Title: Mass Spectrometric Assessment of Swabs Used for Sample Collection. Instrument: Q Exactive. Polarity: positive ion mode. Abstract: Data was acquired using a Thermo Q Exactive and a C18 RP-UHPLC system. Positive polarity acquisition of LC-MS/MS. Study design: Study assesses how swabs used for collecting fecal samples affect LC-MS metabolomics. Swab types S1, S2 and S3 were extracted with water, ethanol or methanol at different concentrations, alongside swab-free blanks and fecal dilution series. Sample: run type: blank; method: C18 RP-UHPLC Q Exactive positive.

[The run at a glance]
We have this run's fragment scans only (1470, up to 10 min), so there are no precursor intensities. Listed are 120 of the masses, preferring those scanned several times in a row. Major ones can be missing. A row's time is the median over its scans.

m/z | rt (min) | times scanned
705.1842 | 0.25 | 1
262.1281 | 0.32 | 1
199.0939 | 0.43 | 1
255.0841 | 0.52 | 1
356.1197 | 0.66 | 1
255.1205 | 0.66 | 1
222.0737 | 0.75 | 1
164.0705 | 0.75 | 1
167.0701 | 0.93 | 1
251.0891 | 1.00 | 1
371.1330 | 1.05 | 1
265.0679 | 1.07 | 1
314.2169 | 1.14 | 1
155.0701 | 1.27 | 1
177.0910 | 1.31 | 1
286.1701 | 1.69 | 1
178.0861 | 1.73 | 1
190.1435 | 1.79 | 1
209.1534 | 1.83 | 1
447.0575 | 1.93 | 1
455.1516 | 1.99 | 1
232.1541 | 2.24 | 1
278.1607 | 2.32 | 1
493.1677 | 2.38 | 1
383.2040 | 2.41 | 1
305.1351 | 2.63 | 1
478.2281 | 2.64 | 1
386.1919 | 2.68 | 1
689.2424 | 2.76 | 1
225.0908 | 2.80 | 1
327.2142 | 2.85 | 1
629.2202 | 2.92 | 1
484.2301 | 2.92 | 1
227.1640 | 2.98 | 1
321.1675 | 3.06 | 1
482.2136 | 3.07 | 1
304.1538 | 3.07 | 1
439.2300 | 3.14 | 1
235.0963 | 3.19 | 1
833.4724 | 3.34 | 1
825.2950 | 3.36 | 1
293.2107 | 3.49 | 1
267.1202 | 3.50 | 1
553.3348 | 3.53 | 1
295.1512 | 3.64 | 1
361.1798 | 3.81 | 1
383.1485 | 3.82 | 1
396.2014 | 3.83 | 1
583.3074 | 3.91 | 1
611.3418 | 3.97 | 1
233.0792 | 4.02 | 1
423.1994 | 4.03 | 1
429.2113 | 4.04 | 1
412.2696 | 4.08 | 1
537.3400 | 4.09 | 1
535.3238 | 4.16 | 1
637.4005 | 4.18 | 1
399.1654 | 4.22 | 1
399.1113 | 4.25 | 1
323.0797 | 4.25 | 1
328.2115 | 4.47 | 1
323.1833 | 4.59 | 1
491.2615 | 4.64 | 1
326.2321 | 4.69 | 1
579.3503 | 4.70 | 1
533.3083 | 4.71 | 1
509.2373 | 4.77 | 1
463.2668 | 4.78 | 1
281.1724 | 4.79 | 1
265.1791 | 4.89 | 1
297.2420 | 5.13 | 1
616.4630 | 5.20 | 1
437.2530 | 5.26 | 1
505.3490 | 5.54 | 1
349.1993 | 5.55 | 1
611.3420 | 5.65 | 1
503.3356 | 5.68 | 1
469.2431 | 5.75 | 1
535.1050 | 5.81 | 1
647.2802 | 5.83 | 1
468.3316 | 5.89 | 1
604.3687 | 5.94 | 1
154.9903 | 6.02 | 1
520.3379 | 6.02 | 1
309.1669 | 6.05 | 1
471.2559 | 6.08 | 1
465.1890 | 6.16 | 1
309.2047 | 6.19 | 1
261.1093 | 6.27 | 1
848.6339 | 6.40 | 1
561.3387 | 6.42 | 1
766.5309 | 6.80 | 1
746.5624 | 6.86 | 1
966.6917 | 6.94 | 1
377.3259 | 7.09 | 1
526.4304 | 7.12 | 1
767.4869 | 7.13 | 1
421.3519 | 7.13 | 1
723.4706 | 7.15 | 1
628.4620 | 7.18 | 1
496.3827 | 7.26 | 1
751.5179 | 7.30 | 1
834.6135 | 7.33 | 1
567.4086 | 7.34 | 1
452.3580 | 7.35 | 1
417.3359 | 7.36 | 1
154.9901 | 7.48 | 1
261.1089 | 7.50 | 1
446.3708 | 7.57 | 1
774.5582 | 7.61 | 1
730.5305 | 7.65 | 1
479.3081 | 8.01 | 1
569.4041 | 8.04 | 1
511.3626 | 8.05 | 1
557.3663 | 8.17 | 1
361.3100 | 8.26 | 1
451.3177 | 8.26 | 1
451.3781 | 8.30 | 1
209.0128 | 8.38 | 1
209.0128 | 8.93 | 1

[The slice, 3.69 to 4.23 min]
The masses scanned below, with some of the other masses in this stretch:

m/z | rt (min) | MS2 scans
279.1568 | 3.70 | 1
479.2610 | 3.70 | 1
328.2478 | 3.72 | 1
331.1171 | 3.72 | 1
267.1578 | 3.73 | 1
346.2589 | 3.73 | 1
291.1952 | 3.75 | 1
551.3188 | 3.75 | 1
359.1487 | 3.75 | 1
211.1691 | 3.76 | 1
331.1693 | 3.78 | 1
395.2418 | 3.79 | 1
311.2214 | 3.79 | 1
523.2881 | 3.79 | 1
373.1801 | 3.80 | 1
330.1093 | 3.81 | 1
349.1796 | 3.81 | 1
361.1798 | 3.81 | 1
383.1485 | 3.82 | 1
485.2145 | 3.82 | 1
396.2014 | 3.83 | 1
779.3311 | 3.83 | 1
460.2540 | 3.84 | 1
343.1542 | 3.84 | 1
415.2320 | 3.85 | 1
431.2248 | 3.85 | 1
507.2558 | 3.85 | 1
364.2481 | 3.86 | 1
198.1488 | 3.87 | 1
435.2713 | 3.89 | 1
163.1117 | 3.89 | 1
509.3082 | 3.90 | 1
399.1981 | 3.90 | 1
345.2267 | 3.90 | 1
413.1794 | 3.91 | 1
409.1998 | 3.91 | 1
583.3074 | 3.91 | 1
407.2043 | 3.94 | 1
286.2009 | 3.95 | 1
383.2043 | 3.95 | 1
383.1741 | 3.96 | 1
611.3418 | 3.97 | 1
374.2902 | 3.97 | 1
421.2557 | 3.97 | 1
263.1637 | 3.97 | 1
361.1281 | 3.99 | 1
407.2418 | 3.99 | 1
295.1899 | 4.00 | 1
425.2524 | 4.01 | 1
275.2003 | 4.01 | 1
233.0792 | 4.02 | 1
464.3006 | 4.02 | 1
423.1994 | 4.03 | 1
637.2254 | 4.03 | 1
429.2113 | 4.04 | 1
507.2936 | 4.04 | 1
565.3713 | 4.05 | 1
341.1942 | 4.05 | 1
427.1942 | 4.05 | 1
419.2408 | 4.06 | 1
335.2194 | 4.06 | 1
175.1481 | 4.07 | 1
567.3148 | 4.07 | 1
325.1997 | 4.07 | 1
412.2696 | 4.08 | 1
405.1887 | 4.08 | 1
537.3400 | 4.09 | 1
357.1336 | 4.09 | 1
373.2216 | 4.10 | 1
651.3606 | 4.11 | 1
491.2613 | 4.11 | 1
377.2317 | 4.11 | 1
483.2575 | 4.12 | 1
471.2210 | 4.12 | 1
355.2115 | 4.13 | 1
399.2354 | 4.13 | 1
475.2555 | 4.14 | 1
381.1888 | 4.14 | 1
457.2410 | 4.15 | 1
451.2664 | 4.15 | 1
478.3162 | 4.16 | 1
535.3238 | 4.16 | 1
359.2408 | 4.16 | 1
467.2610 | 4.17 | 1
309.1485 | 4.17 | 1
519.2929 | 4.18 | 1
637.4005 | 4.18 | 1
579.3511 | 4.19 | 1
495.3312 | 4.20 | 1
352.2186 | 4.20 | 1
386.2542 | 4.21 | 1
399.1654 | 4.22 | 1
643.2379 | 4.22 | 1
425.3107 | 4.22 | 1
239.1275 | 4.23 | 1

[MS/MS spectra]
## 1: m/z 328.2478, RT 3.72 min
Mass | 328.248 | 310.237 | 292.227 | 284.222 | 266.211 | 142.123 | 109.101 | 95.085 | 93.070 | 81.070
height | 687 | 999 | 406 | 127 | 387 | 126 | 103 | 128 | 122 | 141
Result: Ion formula C18H34NO4+; adduct and structure open. Confidence 1.00.
Peak formulas, by exact mass:
- 81.070 C6H9+
- 93.070 C7H9+
- 95.085 C7H11+
- 109.101 C8H13+
- 142.123 C8H16NO+ (C10H18O3 lost)
- 266.211 C16H28NO2+ (C2H6O2 lost)
- 284.222 C16H30NO3+ (C2H4O lost)
- 292.227 C18H30NO2+ (2 H2O lost)
- 310.237 C18H32NO3+ (H2O lost)
- 328.248 precursor

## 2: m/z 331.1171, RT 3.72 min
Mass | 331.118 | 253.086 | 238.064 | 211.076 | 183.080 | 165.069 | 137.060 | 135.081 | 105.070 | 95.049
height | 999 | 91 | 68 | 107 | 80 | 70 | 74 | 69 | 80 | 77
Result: Ion C18H19O6+, likely [M+H]+ of C18H18O6; structure open. Confidence 0.72.
Peak formulas, by exact mass:
- 95.049 C6H7O+
- 105.070 C8H9+
- 135.081 C9H11O+ (C9H8O5 lost)
- 137.060 C8H9O2+ (C10H10O4 lost)
- 165.069 C13H9+ (C5H10O6 lost)
- 183.080 C13H11O+ (C5H8O5 lost)
- 211.076 C14H11O2+ (C4H8O4 lost)
- 238.064 C15H10O3+•
- 253.086 C16H13O3+ (C2H6O3 lost)
- 331.118 precursor
Ranked candidates for C18H18O6 [M+H]+:
- COc1cc(C#Cc2cc(OC)c(O)c(OC)c2)cc(OC)c1O, p=5%
- COc1cc(C(C=O)=Cc2cc(OC)c(O)c(OC)c2)ccc1O (in silico), p=5%
- COc1ccc(C=Cc2cc(OC)c3c(c2OC)OCO3)cc1O, p=4%
- something else, p=86%

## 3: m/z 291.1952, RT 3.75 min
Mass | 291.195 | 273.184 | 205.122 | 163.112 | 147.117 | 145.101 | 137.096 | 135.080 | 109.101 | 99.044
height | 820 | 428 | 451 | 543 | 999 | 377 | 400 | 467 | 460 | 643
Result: Ion C18H27O3+, likely [M+H]+ of C18H26O3; structure open. Confidence 0.80.
Peak formulas, by exact mass:
- 99.044 C5H7O2+ (C13H20O lost)
- 109.101 C8H13+ (C10H14O3 lost)
- 135.080 C9H11O+ (C9H16O2 lost)
- 137.096 C9H13O+ (C9H14O2 lost)
- 145.101 C11H13+ (C7H14O3 lost)
- 147.117 C11H15+ (C7H12O3 lost)
- 163.112 C11H15O+ (C7H12O2 lost)
- 205.122 C13H17O2+ (C5H10O lost)
- 273.184 C18H25O2+ (H2O lost)
- 291.195 precursor

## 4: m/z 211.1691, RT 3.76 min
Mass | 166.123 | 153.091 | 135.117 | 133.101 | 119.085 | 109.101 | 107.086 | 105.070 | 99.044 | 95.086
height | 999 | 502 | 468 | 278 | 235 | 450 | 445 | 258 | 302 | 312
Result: Ion C13H23O2+, likely [M+H]+ of C13H22O2; structure open. Confidence 0.96.
Peak formulas, by exact mass:
- 95.086 C7H11+ (C6H12O2 lost)
- 99.044 C5H7O2+ (C8H16 lost)
- 105.070 C8H9+
- 107.086 C8H11+ (C5H12O2 lost)
- 109.101 C8H13+ (C5H10O2 lost)
- 133.101 C10H13+
- 135.117 C10H15+ (C3H8O2 lost)
- 153.091 C9H13O2+ (C4H10 lost)

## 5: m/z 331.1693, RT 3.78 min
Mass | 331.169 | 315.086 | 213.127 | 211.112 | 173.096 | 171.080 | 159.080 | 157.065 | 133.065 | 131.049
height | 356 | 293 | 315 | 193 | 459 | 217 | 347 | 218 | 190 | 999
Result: Formula candidates: C23H23O2+ 0.65. Assuming C23H23O2+: peaks explained: 213.127 C15H17O+, 211.112 C15H15O+, 173.096 C12H13O+, 171.080 C12H11O+, 159.080 C11H11O+, 157.065 C11H9O+, 133.065 C9H9O+, 131.049 C9H7O+.

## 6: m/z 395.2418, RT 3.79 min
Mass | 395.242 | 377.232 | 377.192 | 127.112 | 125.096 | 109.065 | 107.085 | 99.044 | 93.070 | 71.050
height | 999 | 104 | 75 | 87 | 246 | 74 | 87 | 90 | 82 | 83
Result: Tentative composition C22H35O6+. Confidence 0.67.
Peak formulas, by exact mass:
- 71.050 C4H7O+
- 93.070 C7H9+
- 99.044 C5H7O2+
- 107.085 C8H11+
- 109.065 C7H9O+
- 125.096 C8H13O+
- 127.112 C8H15O+
- 377.232 C22H33O5+ (H2O lost)
- 395.242 precursor

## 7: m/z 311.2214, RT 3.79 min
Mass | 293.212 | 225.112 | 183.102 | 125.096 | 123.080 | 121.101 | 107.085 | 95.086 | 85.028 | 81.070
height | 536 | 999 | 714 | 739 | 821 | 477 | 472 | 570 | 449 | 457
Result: Ion formula C18H31O4+; adduct and structure open. Confidence 0.99.
Peak formulas, by exact mass:
- 81.070 C6H9+
- 85.028 C4H5O2+
- 95.086 C7H11+
- 107.085 C8H11+
- 121.101 C9H13+ (C9H18O4 lost)
- 123.080 C8H11O+ (C10H20O3 lost)
- 125.096 C8H13O+ (C10H18O3 lost)
- 183.102 C10H15O3+ (C8H16O lost)
- 225.112 C12H17O4+ (C6H14 lost)
- 293.212 C18H29O3+ (H2O lost)

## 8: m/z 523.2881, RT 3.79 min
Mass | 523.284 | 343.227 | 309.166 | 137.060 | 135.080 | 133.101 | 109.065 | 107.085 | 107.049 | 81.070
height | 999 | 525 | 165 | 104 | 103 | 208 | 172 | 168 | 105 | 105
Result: Low-mass fragments fit 135.080 C9H11O+, 133.101 C10H13+, 109.065 C7H9O+, 107.085 C8H11+, 107.049 C7H7O+, 81.070 C6H9+.

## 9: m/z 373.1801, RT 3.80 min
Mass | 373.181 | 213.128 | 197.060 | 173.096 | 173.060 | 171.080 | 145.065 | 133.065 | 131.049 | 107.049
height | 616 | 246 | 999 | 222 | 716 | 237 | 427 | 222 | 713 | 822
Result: Formula candidates: C25H25O3+ 0.89. Assuming C25H25O3+: assigned product ions: 213.128 C15H17O+, 197.060 C13H9O2+, 173.096 C12H13O+, 173.060 C11H9O2+, 171.080 C12H11O+, 145.065 C10H9O+, 133.065 C9H9O+, 131.049 C9H7O+, 107.049 C7H7O+.

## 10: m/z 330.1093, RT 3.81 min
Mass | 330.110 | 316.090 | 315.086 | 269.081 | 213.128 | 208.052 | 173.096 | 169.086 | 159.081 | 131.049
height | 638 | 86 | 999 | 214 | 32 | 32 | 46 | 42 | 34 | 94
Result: Formula candidates: C14H21NO6P+ 0.54. Assuming C14H21NO6P+: fragments: 173.096 C12H13O+, 169.086 C9H13O3+, 131.049 C9H7O+.

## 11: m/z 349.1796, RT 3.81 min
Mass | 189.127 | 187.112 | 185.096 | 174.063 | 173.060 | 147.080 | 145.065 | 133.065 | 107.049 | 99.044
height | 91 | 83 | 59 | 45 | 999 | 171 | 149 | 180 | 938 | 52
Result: Tentative composition C23H25O3+. Confidence 0.58.
Peak formulas, by exact mass:
- 99.044 C5H7O2+
- 107.049 C7H7O+
- 133.065 C9H9O+
- 145.065 C10H9O+
- 147.080 C10H11O+
- 173.060 C11H9O2+ (C12H16O lost)
- 185.096 C13H13O+ (C10H12O2 lost)
- 187.112 C13H15O+ (C10H10O2 lost)
- 189.127 C13H17O+ (C10H8O2 lost)

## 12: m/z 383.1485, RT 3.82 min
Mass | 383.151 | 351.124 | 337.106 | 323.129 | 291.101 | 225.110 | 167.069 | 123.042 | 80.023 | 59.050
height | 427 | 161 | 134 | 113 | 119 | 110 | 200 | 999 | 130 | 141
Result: Tentative composition C22H23O6+. This ion alone may not settle the call.

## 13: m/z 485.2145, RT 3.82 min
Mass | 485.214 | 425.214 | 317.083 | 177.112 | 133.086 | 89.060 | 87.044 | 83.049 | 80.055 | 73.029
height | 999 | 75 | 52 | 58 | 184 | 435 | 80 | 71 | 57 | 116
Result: Low-mass fragments fit 133.086 C6H13O3+, 89.060 C4H9O2+, 87.044 C4H7O2+, 83.049 C5H7O+, 73.029 C3H5O2+. Often a marker: 133.086 (polyethylene glycol unit), 89.060 (polyethylene glycol unit); isomers are possible. Formula candidates: C25H34NaO8+ 0.09.

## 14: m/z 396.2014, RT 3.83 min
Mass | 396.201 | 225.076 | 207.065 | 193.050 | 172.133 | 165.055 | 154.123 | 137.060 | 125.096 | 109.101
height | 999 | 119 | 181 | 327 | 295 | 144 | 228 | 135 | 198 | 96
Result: Formula candidates: C20H30NO7+ 0.88. Assuming C20H30NO7+: fragment formulas: 225.076 C11H13O5+, 207.065 C11H11O4+, 193.050 C10H9O4+, 172.133 C9H18NO2+, 165.055 C9H9O3+, 154.123 C9H16NO+, 137.060 C8H9O2+, 125.096 C8H13O+, 109.101 C8H13+.

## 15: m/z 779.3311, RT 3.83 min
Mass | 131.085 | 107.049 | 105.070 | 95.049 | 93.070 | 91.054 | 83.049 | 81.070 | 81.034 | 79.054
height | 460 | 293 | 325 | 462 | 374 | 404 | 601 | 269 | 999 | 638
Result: Low-mass fragments fit 131.085 C10H11+, 107.049 C7H7O+, 105.070 C8H9+, 95.049 C6H7O+, 93.070 C7H9+, 91.054 C7H7+, 83.049 C5H7O+, 81.070 C6H9+, 81.034 C5H5O+, 79.054 C6H7+. Often a marker: 91.054 (benzyl or tropylium); isomers are possible.

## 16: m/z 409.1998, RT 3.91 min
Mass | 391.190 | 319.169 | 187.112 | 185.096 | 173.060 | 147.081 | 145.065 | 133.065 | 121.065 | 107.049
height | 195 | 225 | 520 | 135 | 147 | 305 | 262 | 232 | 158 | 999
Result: Precursor loses H2O to 391.190. Formula candidates: C25H29O5+ 0.73; C17H33N2O7S+ 0.22. Assuming C25H29O5+: assigned ions: 391.190 C25H27O4+, 319.169 C22H23O2+, 187.112 C13H15O+, 185.096 C13H13O+, 173.060 C11H9O2+, 147.081 C10H11O+, 145.065 C10H9O+, 133.065 C9H9O+, 121.065 C8H9O+, 107.049 C7H7O+.

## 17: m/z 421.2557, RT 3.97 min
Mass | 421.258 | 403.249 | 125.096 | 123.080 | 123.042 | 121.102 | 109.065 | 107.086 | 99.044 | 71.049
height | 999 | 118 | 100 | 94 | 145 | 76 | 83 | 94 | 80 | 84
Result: Low-mass fragments fit 125.096 C8H13O+, 123.080 C8H11O+, 121.102 C9H13+, 109.065 C7H9O+, 107.086 C8H11+, 99.044 C5H7O2+, 71.049 C4H7O+.

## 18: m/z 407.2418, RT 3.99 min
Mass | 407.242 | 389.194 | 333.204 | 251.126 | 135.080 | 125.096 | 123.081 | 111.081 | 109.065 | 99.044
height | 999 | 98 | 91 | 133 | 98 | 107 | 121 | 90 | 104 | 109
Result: Low-mass fragments fit 135.080 C9H11O+, 125.096 C8H13O+, 123.081 C8H11O+, 111.081 C7H11O+, 109.065 C7H9O+, 99.044 C5H7O2+.

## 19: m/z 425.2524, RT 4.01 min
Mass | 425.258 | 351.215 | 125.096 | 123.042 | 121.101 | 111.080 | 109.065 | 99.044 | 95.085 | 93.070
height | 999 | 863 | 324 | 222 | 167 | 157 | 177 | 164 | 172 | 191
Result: Low-mass fragments fit 125.096 C8H13O+, 121.101 C9H13+, 111.080 C7H11O+, 109.065 C7H9O+, 99.044 C5H7O2+, 95.085 C7H11+, 93.070 C7H9+.

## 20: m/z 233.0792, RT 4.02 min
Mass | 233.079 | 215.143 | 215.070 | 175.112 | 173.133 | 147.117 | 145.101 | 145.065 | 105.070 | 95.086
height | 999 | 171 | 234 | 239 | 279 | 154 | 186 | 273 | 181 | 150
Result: Low-mass fragments fit 145.101 C11H13+, 105.070 C8H9+, 95.086 C7H11+.

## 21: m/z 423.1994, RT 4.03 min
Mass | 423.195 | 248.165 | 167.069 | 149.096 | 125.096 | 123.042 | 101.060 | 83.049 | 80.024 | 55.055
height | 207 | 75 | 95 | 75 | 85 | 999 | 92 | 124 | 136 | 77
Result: Low-mass fragments fit 149.096 C10H13O+, 125.096 C8H13O+, 101.060 C5H9O2+, 83.049 C5H7O+, 55.055 C4H7+.

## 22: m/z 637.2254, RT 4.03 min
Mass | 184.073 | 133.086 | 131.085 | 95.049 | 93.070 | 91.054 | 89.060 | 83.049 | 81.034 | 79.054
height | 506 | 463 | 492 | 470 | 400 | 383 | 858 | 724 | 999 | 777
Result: Low-mass fragments fit 133.086 C6H13O3+, 131.085 C10H11+, 95.049 C6H7O+, 93.070 C7H9+, 91.054 C7H7+, 89.060 C4H9O2+, 83.049 C5H7O+, 81.034 C5H5O+, 79.054 C6H7+. Often a marker: 133.086 (polyethylene glycol unit), 91.054 (benzyl or tropylium), 89.060 (polyethylene glycol unit); isomers are possible.

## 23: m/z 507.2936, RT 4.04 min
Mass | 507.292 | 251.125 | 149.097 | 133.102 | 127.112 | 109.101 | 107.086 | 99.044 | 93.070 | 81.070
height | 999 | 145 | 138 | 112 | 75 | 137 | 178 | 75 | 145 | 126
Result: Low-mass fragments fit 149.097 C10H13O+, 133.102 C10H13+, 127.112 C8H15O+, 109.101 C8H13+, 107.086 C8H11+, 99.044 C5H7O2+, 93.070 C7H9+, 81.070 C6H9+.

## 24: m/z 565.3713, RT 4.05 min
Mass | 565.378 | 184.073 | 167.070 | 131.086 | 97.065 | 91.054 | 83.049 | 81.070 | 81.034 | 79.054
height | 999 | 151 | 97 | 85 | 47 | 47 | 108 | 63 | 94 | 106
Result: Low-mass fragments fit 167.070 C9H11O3+, 131.086 C10H11+, 97.065 C6H9O+, 91.054 C7H7+, 83.049 C5H7O+, 81.070 C6H9+, 81.034 C5H5O+, 79.054 C6H7+. Often a marker: 91.054 (benzyl or tropylium); isomers are possible.

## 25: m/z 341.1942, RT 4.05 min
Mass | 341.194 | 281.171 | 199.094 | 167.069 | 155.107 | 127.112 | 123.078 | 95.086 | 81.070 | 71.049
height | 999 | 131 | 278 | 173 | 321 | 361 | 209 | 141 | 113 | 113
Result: Low-mass fragments fit 155.107 C9H15O2+, 127.112 C8H15O+, 95.086 C7H11+, 81.070 C6H9+, 71.049 C4H7O+.

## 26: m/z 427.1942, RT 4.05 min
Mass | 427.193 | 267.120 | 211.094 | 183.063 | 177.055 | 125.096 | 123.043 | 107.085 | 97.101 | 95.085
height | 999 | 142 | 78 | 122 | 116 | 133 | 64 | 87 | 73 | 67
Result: Tentative composition C19H32NaO9+.
Peak formulas, by exact mass:
- 95.085 C7H11+
- 97.101 C7H13+
- 107.085 C8H11+
- 125.096 C8H13O+
- 177.055 C10H9O3+
- 183.063 C7H12NaO4+
- 211.094 C9H16NaO4+
- 267.120 C12H20NaO5+ (C7H12O4 lost)
- 427.193 precursor

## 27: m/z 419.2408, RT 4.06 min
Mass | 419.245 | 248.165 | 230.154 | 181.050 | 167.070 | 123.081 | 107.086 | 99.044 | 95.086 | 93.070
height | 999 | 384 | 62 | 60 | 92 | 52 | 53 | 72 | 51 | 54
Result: Low-mass fragments fit 167.070 C9H11O3+, 123.081 C8H11O+, 107.086 C8H11+, 99.044 C5H7O2+, 95.086 C7H11+, 93.070 C7H9+.

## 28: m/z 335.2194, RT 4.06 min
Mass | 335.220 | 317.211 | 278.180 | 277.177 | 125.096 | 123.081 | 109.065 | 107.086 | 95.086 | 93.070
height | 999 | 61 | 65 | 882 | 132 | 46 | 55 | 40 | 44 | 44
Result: Ion C18H32NaO4+, likely [M+Na]+ of C18H32O4; structure open. A better scan would help confirm this. Confidence 0.89.
Peak formulas, by exact mass:
- 93.070 C7H9+
- 95.086 C7H11+
- 107.086 C8H11+
- 109.065 C7H9O+
- 123.081 C8H11O+
- 125.096 C8H13O+
- 277.177 C15H26NaO3+ (C3H6O lost)
- 335.220 precursor

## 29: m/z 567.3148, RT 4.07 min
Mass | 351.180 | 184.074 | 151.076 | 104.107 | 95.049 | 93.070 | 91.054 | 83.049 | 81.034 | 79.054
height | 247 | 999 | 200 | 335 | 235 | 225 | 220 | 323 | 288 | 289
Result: Low-mass fragments fit 151.076 C9H11O2+, 104.107 C5H14NO+, 95.049 C6H7O+, 93.070 C7H9+, 91.054 C7H7+, 83.049 C5H7O+, 81.034 C5H5O+, 79.054 C6H7+. Often a marker: 104.107 (choline), 91.054 (benzyl or tropylium); isomers are possible.

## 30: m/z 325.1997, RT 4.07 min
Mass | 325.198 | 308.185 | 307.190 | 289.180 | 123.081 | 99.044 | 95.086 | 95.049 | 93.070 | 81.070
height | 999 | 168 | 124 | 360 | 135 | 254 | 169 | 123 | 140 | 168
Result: Precursor loses H2O to 307.190, 2 H2O to 289.180. Formula candidates: C18H29O5+ 0.85. Assuming C18H29O5+: assigned ions: 307.190 C18H27O4+, 289.180 C18H25O3+, 123.081 C8H11O+, 99.044 C5H7O2+, 95.086 C7H11+, 95.049 C6H7O+, 93.070 C7H9+, 81.070 C6H9+.

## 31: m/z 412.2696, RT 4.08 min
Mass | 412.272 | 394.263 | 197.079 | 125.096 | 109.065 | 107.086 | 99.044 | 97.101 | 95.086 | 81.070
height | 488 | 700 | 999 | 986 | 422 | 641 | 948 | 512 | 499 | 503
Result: Low-mass fragments fit 125.096 C8H13O+, 109.065 C7H9O+, 107.086 C8H11+, 99.044 C5H7O2+, 97.101 C7H13+, 95.086 C7H11+, 81.070 C6H9+.

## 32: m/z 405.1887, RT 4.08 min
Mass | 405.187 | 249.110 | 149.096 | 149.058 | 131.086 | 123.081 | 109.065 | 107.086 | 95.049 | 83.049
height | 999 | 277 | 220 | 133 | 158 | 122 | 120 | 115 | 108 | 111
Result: Low-mass fragments fit 149.096 C10H13O+, 131.086 C10H11+, 123.081 C8H11O+, 109.065 C7H9O+, 107.086 C8H11+, 95.049 C6H7O+, 83.049 C5H7O+. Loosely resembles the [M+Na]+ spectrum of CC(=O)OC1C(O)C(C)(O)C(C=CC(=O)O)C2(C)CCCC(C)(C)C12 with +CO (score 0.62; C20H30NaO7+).

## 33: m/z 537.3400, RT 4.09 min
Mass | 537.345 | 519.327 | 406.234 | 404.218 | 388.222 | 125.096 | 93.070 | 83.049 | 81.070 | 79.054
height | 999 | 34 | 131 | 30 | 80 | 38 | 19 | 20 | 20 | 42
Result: Low-mass fragments fit 125.096 C8H13O+, 93.070 C7H9+, 83.049 C5H7O+, 81.070 C6H9+, 79.054 C6H7+.

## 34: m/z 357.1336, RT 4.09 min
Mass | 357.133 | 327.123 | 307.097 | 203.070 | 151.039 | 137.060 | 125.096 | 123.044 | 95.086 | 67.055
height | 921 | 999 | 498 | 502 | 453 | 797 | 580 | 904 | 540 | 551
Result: Tentative composition C20H21O6+. A better scan would help confirm this. Confidence 0.70.
Peak formulas, by exact mass:
- 67.055 C5H7+
- 95.086 C7H11+
- 123.044 C7H7O2+
- 125.096 C8H13O+
- 137.060 C8H9O2+
- 151.039 C8H7O3+
- 203.070 C12H11O3+ (C8H10O3 lost)
- 307.097 C19H15O4+
- 327.123 C19H19O5+ (CH2O lost)
- 357.133 precursor
Ranked candidates for C20H20O6 [M+H]+:
- Denudanolide A, C=CCC1=CC2(OC)OC(=O)C(C1=O)C(c1ccc3c(c1)OCO3)C2C, p=24%
- something else, p=76%

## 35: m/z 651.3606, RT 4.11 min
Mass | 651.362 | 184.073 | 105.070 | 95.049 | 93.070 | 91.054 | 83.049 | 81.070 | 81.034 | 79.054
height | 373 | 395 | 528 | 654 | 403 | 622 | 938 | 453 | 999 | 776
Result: Low-mass fragments fit 105.070 C8H9+, 95.049 C6H7O+, 93.070 C7H9+, 91.054 C7H7+, 83.049 C5H7O+, 81.070 C6H9+, 81.034 C5H5O+, 79.054 C6H7+. Often a marker: 91.054 (benzyl or tropylium); isomers are possible.

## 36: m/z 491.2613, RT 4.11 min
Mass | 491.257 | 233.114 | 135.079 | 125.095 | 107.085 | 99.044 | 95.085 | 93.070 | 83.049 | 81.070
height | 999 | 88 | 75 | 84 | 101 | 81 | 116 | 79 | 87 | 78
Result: Low-mass fragments fit 99.044 C5H7O2+, 95.085 C7H11+, 93.070 C7H9+, 83.049 C5H7O+, 81.070 C6H9+.

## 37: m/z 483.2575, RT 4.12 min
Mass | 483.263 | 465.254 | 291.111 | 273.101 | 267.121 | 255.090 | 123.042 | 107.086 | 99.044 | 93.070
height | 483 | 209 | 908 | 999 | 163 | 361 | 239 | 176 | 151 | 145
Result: Low-mass fragments fit 107.086 C8H11+, 99.044 C5H7O2+, 93.070 C7H9+.

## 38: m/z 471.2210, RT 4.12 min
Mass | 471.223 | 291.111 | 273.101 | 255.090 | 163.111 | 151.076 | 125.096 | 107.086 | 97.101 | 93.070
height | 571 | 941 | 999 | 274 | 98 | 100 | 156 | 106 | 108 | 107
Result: Tentative composition C22H32N4NaO6+. This spectrum alone may not be enough to confirm it. Confidence 0.62.
Peak formulas, by exact mass:
- 93.070 C7H9+
- 97.101 C7H13+
- 107.086 C8H11+
- 125.096 C8H13O+
- 151.076 C9H11O2+
- 163.111 C11H15O+
- 291.111 C16H16N2NaO2+ (C6H16N2O4 lost)
- 471.223 precursor

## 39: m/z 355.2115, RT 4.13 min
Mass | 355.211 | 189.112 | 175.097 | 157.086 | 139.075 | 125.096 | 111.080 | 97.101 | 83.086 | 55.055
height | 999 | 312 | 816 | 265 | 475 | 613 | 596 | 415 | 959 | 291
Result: Tentative composition C19H31O6+. Confidence 0.88.
Peak formulas, by exact mass:
- 55.055 C4H7+
- 83.086 C6H11+
- 97.101 C7H13+
- 111.080 C7H11O+
- 125.096 C8H13O+
- 139.075 C8H11O2+
- 157.086 C8H13O3+ (C11H18O3 lost)
- 175.097 C8H15O4+ (C11H16O2 lost)
- 189.112 C9H17O4+ (C10H14O2 lost)
- 355.211 precursor

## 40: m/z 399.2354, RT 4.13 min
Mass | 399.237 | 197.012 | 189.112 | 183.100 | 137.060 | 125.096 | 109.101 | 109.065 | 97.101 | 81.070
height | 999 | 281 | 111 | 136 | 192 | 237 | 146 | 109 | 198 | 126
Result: Tentative composition C19H36NaO7+. Confidence 0.63.
Peak formulas, by exact mass:
- 81.070 C6H9+
- 97.101 C7H13+
- 109.065 C7H9O+
- 109.101 C8H13+
- 125.096 C8H13O+
- 137.060 C8H9O2+
- 183.100 C8H16NaO3+
- 189.112 C9H17O4+
- 399.237 precursor

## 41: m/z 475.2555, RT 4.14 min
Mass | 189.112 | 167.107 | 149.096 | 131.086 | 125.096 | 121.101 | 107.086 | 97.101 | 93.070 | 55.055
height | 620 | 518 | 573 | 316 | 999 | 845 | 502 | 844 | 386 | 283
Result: Low-mass fragments fit 167.107 C10H15O2+, 149.096 C10H13O+, 131.086 C10H11+, 125.096 C8H13O+, 121.101 C9H13+, 107.086 C8H11+, 97.101 C7H13+, 93.070 C7H9+, 55.055 C4H7+.

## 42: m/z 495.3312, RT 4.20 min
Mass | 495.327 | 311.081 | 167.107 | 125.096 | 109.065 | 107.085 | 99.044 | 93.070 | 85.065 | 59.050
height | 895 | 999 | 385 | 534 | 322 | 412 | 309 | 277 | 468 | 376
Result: Low-mass fragments fit 167.107 C10H15O2+, 125.096 C8H13O+, 109.065 C7H9O+, 107.085 C8H11+, 99.044 C5H7O2+, 93.070 C7H9+, 85.065 C5H9O+, 59.050 C3H7O+.

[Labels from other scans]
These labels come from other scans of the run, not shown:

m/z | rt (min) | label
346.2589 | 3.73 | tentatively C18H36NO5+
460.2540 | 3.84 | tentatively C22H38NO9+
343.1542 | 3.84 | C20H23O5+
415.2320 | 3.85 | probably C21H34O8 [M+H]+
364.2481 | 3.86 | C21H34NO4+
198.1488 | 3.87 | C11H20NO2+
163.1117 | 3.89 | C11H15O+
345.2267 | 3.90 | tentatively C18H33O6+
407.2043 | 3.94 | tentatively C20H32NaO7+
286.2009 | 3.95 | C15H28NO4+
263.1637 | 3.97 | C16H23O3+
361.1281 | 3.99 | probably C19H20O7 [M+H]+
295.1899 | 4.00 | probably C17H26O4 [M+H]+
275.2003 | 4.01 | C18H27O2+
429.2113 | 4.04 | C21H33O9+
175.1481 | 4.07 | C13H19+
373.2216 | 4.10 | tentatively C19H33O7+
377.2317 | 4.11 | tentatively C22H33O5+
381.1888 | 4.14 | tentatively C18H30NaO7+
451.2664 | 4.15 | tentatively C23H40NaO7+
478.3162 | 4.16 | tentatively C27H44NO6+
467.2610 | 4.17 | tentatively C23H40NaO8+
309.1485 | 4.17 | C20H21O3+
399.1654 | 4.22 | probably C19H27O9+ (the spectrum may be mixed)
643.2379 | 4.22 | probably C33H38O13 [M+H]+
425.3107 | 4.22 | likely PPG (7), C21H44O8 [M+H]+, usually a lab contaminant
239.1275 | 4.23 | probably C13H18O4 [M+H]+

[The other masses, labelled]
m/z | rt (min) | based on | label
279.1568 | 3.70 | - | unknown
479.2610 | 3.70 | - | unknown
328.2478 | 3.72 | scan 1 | C18H34NO4+
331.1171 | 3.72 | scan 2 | probably C18H18O6 [M+H]+
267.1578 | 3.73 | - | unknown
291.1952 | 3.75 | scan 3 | probably C18H26O3 [M+H]+
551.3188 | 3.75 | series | likely an ethoxylated polymer, in a series with steps of C2H4O
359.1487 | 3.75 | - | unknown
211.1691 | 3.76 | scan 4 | probably C13H22O2 [M+H]+
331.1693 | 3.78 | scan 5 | unknown
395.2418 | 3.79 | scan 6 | tentatively C22H35O6+
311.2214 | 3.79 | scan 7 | C18H31O4+
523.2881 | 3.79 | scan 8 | unknown
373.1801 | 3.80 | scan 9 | unknown
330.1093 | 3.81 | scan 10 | unknown
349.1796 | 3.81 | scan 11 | tentatively C23H25O3+
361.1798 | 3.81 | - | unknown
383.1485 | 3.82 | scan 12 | tentatively C22H23O6+
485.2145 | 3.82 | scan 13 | unknown
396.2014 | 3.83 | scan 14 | unknown
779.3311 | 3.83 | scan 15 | unknown
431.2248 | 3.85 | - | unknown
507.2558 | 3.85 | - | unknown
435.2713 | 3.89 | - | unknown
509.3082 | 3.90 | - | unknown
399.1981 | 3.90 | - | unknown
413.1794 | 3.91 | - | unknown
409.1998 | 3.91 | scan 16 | unknown
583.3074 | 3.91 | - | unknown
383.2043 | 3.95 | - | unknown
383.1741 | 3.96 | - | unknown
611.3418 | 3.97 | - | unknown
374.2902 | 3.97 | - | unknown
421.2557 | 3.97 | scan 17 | unknown
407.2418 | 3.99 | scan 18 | unknown
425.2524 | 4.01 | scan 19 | unknown
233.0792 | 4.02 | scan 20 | unknown
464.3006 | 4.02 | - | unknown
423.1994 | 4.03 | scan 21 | unknown
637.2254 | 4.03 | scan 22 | unknown
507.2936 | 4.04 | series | likely an ethoxylated polymer, in a series with steps of C2H4O
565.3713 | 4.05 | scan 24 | unknown
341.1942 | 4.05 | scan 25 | unknown
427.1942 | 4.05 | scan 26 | tentatively C19H32NaO9+
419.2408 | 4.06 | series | likely an ethoxylated polymer, in a series with steps of C2H4O
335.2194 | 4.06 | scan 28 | probably C18H32O4 [M+Na]+
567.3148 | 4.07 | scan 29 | unknown
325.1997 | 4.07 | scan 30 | unknown
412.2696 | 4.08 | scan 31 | unknown
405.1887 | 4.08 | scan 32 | unknown
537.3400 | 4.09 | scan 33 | unknown
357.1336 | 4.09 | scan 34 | tentatively C20H21O6+
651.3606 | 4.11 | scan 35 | unknown
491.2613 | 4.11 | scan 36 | unknown
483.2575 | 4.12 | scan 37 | unknown
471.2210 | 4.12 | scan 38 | tentatively C22H32N4NaO6+
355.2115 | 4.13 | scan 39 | tentatively C19H31O6+
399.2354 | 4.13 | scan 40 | tentatively C19H36NaO7+
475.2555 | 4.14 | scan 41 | unknown
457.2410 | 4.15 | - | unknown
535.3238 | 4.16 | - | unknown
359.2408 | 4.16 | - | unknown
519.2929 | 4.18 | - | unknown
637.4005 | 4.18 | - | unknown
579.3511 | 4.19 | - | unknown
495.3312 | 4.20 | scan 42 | unknown
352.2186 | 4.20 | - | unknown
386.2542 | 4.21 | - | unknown